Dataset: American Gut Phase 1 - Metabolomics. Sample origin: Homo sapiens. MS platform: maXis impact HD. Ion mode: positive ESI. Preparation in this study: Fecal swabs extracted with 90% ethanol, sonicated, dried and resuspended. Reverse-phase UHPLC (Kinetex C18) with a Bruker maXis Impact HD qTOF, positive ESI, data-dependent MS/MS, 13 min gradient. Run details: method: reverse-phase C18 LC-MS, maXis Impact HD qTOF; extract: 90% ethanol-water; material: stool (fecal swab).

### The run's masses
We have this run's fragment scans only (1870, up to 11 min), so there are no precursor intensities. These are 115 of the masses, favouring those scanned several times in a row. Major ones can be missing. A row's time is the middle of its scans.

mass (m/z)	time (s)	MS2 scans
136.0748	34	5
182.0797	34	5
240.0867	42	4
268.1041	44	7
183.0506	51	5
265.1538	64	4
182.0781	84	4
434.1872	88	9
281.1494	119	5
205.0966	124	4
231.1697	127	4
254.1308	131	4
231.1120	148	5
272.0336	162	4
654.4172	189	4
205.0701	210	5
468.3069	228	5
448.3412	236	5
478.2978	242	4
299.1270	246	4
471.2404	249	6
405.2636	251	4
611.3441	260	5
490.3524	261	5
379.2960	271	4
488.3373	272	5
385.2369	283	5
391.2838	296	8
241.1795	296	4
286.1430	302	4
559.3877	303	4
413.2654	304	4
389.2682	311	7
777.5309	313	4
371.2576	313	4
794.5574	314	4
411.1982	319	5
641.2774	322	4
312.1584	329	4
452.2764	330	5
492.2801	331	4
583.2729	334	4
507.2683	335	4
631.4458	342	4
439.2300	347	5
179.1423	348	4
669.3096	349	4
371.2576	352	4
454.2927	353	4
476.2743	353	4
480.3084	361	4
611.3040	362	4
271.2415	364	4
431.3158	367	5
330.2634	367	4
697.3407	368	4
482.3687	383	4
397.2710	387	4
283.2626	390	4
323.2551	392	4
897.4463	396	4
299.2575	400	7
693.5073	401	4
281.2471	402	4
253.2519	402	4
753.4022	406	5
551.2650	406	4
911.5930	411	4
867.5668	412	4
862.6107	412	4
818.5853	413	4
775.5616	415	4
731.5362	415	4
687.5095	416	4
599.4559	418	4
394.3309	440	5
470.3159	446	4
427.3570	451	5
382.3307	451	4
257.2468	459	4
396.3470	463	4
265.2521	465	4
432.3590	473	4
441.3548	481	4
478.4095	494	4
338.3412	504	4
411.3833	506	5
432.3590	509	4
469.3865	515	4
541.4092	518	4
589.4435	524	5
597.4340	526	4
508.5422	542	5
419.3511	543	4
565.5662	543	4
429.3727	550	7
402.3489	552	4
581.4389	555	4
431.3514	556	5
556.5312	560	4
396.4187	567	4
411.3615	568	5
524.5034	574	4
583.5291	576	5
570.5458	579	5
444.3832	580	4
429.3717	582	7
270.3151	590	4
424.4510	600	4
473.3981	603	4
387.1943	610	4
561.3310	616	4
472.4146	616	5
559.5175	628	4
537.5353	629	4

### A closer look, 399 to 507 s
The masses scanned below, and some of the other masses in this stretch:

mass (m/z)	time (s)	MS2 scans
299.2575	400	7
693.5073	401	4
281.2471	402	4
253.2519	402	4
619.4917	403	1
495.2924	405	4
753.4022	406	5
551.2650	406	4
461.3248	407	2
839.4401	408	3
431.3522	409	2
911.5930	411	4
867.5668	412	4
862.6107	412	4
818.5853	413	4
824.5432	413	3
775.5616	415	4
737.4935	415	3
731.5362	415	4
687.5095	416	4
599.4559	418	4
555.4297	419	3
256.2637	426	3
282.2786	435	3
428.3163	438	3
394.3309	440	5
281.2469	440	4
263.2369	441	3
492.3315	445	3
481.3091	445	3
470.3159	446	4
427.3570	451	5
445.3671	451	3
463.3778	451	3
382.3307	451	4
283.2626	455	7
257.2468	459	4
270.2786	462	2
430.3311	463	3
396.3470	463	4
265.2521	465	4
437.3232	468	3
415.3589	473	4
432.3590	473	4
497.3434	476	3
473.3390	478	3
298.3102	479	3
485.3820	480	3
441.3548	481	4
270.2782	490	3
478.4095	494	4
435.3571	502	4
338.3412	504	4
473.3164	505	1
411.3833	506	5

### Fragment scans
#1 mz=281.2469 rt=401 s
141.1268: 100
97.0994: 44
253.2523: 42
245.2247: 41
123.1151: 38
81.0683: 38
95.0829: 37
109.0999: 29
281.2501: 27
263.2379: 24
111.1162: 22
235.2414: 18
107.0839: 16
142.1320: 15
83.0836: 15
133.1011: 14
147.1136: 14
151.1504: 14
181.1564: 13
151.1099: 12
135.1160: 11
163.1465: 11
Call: Fragments: 253.2523 C17H33O+, 141.1268 C9H17O+, 97.0994 C7H13+. Composition C18H33O2+; not identified further.

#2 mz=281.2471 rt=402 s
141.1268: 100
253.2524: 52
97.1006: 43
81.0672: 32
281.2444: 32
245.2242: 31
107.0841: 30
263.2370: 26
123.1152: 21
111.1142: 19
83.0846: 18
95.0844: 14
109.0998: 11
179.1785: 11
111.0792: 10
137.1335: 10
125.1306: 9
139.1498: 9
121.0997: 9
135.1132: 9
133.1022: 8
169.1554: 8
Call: Assigned product ions: 253.2524 C17H33O+, 141.1268 C9H17O+, 97.1006 C7H13+. Composition C18H33O2+; not identified further.

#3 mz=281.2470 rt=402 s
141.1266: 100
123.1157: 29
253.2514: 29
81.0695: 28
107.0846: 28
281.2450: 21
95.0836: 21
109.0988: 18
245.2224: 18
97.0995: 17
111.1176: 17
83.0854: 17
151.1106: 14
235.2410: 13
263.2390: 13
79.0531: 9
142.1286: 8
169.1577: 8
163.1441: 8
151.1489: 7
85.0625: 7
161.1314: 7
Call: Composition C18H33O2+; not identified further.

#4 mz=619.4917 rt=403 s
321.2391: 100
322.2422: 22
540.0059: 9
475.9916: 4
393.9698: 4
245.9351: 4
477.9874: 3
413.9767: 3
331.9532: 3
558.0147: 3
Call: Composition C36H68NaO6+; not identified further.

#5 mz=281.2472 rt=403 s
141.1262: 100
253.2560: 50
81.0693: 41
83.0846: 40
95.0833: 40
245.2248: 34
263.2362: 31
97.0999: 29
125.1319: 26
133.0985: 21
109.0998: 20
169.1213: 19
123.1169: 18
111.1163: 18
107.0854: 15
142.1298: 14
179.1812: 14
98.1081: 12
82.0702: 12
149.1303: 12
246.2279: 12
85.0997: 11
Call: Peaks explained: 263.2362 C18H31O+, 245.2248 C18H29+, 141.1262 C9H17O+, 97.0999 C7H13+, 83.0846 C6H11+, 81.0693 C6H9+. Composition C18H33O2+; not identified further.

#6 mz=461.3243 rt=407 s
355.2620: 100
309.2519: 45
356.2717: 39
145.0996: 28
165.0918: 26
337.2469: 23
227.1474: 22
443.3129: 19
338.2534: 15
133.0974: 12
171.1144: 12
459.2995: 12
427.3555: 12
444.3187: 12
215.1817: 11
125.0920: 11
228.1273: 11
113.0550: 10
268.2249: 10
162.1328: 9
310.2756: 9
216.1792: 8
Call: Assigned ions: 443.3129 C28H43O4+, 355.2620 C24H35O2+, 145.0996 C11H13+. Composition C28H45O5+; not identified further.

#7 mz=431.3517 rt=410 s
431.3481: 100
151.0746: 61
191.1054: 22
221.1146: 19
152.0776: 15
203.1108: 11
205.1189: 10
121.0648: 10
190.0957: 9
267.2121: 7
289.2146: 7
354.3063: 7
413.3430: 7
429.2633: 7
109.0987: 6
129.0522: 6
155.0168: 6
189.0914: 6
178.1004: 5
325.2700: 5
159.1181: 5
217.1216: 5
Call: Fragment formulas: 191.1054 C12H15O2+, 151.0746 C9H11O2+. Composition C28H47O3+; not identified further.

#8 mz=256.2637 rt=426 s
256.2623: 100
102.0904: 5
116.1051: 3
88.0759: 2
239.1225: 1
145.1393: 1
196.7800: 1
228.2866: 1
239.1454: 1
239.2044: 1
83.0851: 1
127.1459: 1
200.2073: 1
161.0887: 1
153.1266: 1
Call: Assigned ions: 116.1051 C6H14NO+, 102.0904 C5H12NO+, 88.0759 C4H10NO+, 83.0851 C6H11+. C16H34NO+; most likely C16H33NO as [M+H]+. No structure assigned.

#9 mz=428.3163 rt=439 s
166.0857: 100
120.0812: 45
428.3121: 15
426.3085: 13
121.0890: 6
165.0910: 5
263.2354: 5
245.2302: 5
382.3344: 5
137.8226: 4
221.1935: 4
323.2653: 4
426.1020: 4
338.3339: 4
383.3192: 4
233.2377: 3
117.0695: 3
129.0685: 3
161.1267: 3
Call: Assigned ions: 166.0857 C9H12NO2+, 165.0910 C10H13O2+, 120.0812 C8H10N+. C27H42NO3+; most likely C27H41NO3 as [M+H]+. No structure assigned. Class: Carboxylic acids and derivatives.

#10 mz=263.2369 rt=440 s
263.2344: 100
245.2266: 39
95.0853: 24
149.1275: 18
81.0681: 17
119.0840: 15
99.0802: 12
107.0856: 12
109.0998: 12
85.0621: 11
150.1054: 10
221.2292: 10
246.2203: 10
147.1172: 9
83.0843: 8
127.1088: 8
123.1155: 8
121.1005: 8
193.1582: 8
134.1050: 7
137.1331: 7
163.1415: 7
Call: Fragments: 245.2266 C18H29+, 119.0840 C9H11+, 95.0853 C7H11+. Composition C18H31O+; not identified further.

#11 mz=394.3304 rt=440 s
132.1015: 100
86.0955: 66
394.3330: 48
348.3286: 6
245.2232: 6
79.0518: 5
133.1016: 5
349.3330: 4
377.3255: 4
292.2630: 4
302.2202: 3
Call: Peaks explained: 245.2232 C18H29+, 132.1015 C6H14NO2+, 86.0955 C5H12N+. Composition C24H44NO3+; not identified further.

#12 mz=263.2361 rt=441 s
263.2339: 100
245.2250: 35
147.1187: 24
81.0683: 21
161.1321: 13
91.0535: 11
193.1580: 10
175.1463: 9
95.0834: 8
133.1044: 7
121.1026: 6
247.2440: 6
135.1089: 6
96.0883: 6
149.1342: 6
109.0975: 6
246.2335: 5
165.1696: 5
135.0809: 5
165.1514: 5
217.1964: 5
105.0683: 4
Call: Peaks explained: 245.2250 C18H29+, 81.0683 C6H9+. Composition C18H31O+; not identified further.

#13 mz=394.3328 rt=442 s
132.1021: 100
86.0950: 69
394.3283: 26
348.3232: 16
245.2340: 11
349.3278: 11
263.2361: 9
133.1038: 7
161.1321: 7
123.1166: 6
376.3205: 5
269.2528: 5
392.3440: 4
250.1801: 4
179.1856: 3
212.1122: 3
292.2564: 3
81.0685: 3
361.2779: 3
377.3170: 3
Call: Fragment formulas: 348.3232 C23H42NO+, 132.1021 C6H14NO2+, 86.0950 C5H12N+. Composition C24H44NO3+; not identified further. Class: Carboxylic acids and derivatives.

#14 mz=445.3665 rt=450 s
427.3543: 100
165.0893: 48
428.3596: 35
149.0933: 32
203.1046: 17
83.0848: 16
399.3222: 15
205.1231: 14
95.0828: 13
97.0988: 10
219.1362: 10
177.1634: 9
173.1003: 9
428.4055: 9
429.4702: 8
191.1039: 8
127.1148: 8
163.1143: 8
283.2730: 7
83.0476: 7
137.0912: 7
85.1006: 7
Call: Fragment formulas: 427.3543 C29H47O2+, 165.0893 C10H13O2+. Composition C29H49O3+; not identified further.

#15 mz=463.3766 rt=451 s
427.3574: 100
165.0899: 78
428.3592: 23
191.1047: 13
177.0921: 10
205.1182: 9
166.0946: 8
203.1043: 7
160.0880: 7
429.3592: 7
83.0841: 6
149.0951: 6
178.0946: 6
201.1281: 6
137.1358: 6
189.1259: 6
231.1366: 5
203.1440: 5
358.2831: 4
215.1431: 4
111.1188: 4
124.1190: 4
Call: Fragment formulas: 427.3574 C29H47O2+, 191.1047 C12H15O2+, 165.0899 C10H13O2+. [M+H]+ of C29H50O4; a weak lead is Cc1c(C)c2c(c(C)c1O)CCC(C)(CCCC(C)CCCC(C)(O)CCCC(C)(C)O)O2 or something close to it. Class: Prenol lipids.
Chance of each structure for C29H50O4 [M+H]+:
  Cc1c(C)c2c(c(C)c1O)CCC(C)(CCCC(C)CCCC(C)(O)CCCC(C)(C)O)O2, p=0.37
  CC1=C(C)C(=O)C(CCC(C)(O)CCCC(C)CCCC(C)CCCC(C)(C)O)=C(C)C1=O, p=0.10
  Cc1c(C)c2c(c(C)c1O)CCC(C)(CCCC(C)CC(O)CC(C)CCCC(C)(C)O)O2, p=0.09
  Cc1c(C)c2c(c(C)c1O)CC(O)C(C)(CCCC(C)CCCC(C)CCCC(C)CO)O2 (in silico), p=0.04
  other, p=0.40

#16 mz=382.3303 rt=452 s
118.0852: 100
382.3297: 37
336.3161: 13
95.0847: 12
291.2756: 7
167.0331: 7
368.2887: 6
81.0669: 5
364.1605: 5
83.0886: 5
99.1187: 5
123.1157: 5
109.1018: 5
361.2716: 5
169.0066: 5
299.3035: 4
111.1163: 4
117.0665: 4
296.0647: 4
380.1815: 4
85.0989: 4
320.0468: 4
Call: Fragments: 123.1157 C9H15+, 118.0852 C5H12NO2+, 95.0847 C7H11+. C23H44NO3+; most likely C23H43NO3 as [M+H]+. No structure assigned.

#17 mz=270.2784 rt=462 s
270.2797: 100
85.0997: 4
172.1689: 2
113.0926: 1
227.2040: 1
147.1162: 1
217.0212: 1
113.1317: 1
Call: Assigned ions: 172.1689 C10H22NO+, 85.0997 C6H13+. Composition C17H36NO+; not identified further.
Chance of each structure for C17H35NO [M+H]+:
  Capsi-amide, CC(=O)NCCCCCCCCCCCCC(C)C, p=0.12
  N-(2-methyltetradecan-3-yl)acetamide, CCCCCCCCCCCC(NC(C)=O)C(C)C, p=0.04
  other, p=0.84

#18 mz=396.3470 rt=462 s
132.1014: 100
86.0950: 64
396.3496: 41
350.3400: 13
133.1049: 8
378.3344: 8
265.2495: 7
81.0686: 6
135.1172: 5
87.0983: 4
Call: The precursor loses CH2O2 (formic acid (or H2O + CO)) to 350.3400. Marker ions: 86.0950 leucine/isoleucine immonium. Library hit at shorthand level: FA 18:1 amide of leucine | C24H45NO3 | [M+H]+.

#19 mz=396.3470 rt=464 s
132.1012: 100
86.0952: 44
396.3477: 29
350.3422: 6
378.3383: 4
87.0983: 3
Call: Peaks explained: 132.1012 C6H14NO2+, 86.0952 C5H12N+. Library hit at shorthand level: FA 18:1 amide of leucine | C24H45NO3 | [M+H]+. Class: N-acyl amide.

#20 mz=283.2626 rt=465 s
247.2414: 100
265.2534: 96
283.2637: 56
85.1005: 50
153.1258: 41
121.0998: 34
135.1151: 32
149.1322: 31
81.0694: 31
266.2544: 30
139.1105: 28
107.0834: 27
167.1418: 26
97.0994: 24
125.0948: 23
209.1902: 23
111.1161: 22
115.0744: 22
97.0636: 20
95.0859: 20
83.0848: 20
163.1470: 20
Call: Fragments: 247.2414 C18H31+, 85.1005 C6H13+. Composition C18H35O2+; not identified further. Class: Fatty Acyls.

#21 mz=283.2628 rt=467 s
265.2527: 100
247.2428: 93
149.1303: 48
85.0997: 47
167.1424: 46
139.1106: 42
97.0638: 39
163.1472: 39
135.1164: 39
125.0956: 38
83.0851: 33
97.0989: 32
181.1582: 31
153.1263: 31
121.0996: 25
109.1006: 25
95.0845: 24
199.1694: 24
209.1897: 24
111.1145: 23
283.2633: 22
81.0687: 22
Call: Fragments: 265.2527 C18H33O+, 167.1424 C11H19O+, 139.1106 C9H15O+, 85.0997 C6H13+. Composition C18H35O2+; not identified further. Class: Fatty Acyls.

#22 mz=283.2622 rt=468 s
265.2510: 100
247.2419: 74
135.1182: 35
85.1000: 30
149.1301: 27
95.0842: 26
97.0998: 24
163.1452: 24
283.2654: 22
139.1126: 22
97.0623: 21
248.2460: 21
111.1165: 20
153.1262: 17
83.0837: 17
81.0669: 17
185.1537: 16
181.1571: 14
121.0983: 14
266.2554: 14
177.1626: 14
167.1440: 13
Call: Fragment formulas: 265.2510 C18H33O+, 247.2419 C18H31+, 95.0842 C7H11+, 85.1000 C6H13+. Composition C18H35O2+; not identified further.

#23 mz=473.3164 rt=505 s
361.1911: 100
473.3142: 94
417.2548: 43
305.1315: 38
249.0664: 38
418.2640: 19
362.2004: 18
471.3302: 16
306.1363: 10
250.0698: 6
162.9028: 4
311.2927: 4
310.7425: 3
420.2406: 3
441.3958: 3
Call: Peaks explained: 417.2548 C25H38O3P+, 361.1911 C21H30O3P+, 249.0664 C13H14O3P+. C29H46O3P+; most likely C29H45O3P as [M+H]+. No structure assigned. Class: Benzene and substituted derivatives.
Chance of each structure for C29H45O3P [M+H]+:
  CC(C)(C)c1ccc(OP(C)(=O)Oc2ccc(C(C)(C)C)cc2C(C)(C)C)c(C(C)(C)C)c1, p=0.25
  bis(2,4-ditert-butylphenyl) methyl phosphite, COP(Oc1ccc(C(C)(C)C)cc1C(C)(C)C)Oc1ccc(C(C)(C)C)cc1C(C)(C)C, p=0.14
  Cc1cc(C(C)(C)C)c(OP(O)Oc2ccc(C(C)(C)C)cc2C(C)(C)C)c(C(C)(C)C)c1, p=0.11
  other, p=0.50

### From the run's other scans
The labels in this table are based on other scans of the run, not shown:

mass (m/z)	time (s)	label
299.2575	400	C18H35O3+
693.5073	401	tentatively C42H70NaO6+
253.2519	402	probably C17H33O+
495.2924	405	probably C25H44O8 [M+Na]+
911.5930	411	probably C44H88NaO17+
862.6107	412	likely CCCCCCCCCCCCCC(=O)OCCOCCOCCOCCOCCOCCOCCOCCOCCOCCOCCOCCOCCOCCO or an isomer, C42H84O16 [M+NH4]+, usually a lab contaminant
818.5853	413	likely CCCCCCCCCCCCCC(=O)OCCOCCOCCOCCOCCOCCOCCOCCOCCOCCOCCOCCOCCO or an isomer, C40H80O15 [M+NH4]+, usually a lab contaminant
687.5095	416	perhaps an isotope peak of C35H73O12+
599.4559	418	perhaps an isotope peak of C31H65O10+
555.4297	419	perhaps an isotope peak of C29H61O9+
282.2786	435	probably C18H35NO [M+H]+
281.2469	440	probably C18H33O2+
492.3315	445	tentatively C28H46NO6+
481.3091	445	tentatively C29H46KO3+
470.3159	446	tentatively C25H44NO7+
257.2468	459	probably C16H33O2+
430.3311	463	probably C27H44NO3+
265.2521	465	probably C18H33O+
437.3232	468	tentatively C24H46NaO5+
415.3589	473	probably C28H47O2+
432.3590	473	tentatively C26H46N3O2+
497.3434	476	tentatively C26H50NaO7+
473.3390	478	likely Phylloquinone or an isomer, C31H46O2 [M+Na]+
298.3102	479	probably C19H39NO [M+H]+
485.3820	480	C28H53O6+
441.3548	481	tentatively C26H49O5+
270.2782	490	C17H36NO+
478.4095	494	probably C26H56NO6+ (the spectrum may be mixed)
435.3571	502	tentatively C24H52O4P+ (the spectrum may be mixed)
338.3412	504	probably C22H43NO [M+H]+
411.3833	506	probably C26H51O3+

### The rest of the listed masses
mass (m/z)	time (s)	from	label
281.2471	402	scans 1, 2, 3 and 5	C18H33O2+
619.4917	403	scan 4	C36H68NaO6+
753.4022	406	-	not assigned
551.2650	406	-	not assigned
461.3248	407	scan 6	probably C28H45O5+
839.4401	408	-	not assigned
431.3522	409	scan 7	C28H47O3+
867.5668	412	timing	probably [M+Na]+ of the molecule that gives 862.6107 (C42H84O16), usually a lab contaminant
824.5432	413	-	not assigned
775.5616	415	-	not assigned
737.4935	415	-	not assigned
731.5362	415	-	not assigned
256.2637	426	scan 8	probably C16H33NO [M+H]+
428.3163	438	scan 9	probably C27H41NO3 [M+H]+
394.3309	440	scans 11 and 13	C24H44NO3+
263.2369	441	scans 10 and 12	C18H31O+
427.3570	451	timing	probably [M+H-2H2O]+ of the molecule that gives 463.3778 (C29H50O4)
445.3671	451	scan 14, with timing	probably [M+H-H2O]+ of the molecule that gives 463.3778 (C29H50O4)
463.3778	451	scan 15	tentatively Cc1c(C)c2c(c(C)c1O)CCC(C)(CCCC(C)CCCC(C)(O)CCCC(C)(C)O)O2 or an isomer, C29H50O4 [M+H]+
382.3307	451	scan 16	probably C23H43NO3 [M+H]+
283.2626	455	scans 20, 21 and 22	C18H35O2+
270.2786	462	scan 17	C17H36NO+
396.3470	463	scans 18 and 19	putatively FA 18:1 amide of leucine, C24H45NO3 [M+H]+
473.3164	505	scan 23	probably C29H45O3P [M+H]+

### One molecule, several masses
- At 412 s, 2 masses probably come from one molecule, likely CCCCCCCCCCCCCC(=O)OCCOCCOCCOCCOCCOCCOCCOCCOCCOCCOCCOCCOCCOCCO or an isomer (C42H84O16), usually a lab contaminant: 862.6107 [M+NH4]+ and 867.5668 [M+Na]+.
- At 451 s, 3 masses probably come from one molecule, tentatively Cc1c(C)c2c(c(C)c1O)CCC(C)(CCCC(C)CCCC(C)(O)CCCC(C)(C)O)O2 or an isomer (C29H50O4): 463.3778 [M+H]+, 445.3671 [M+H-H2O]+ and 427.3570 [M+H-2H2O]+.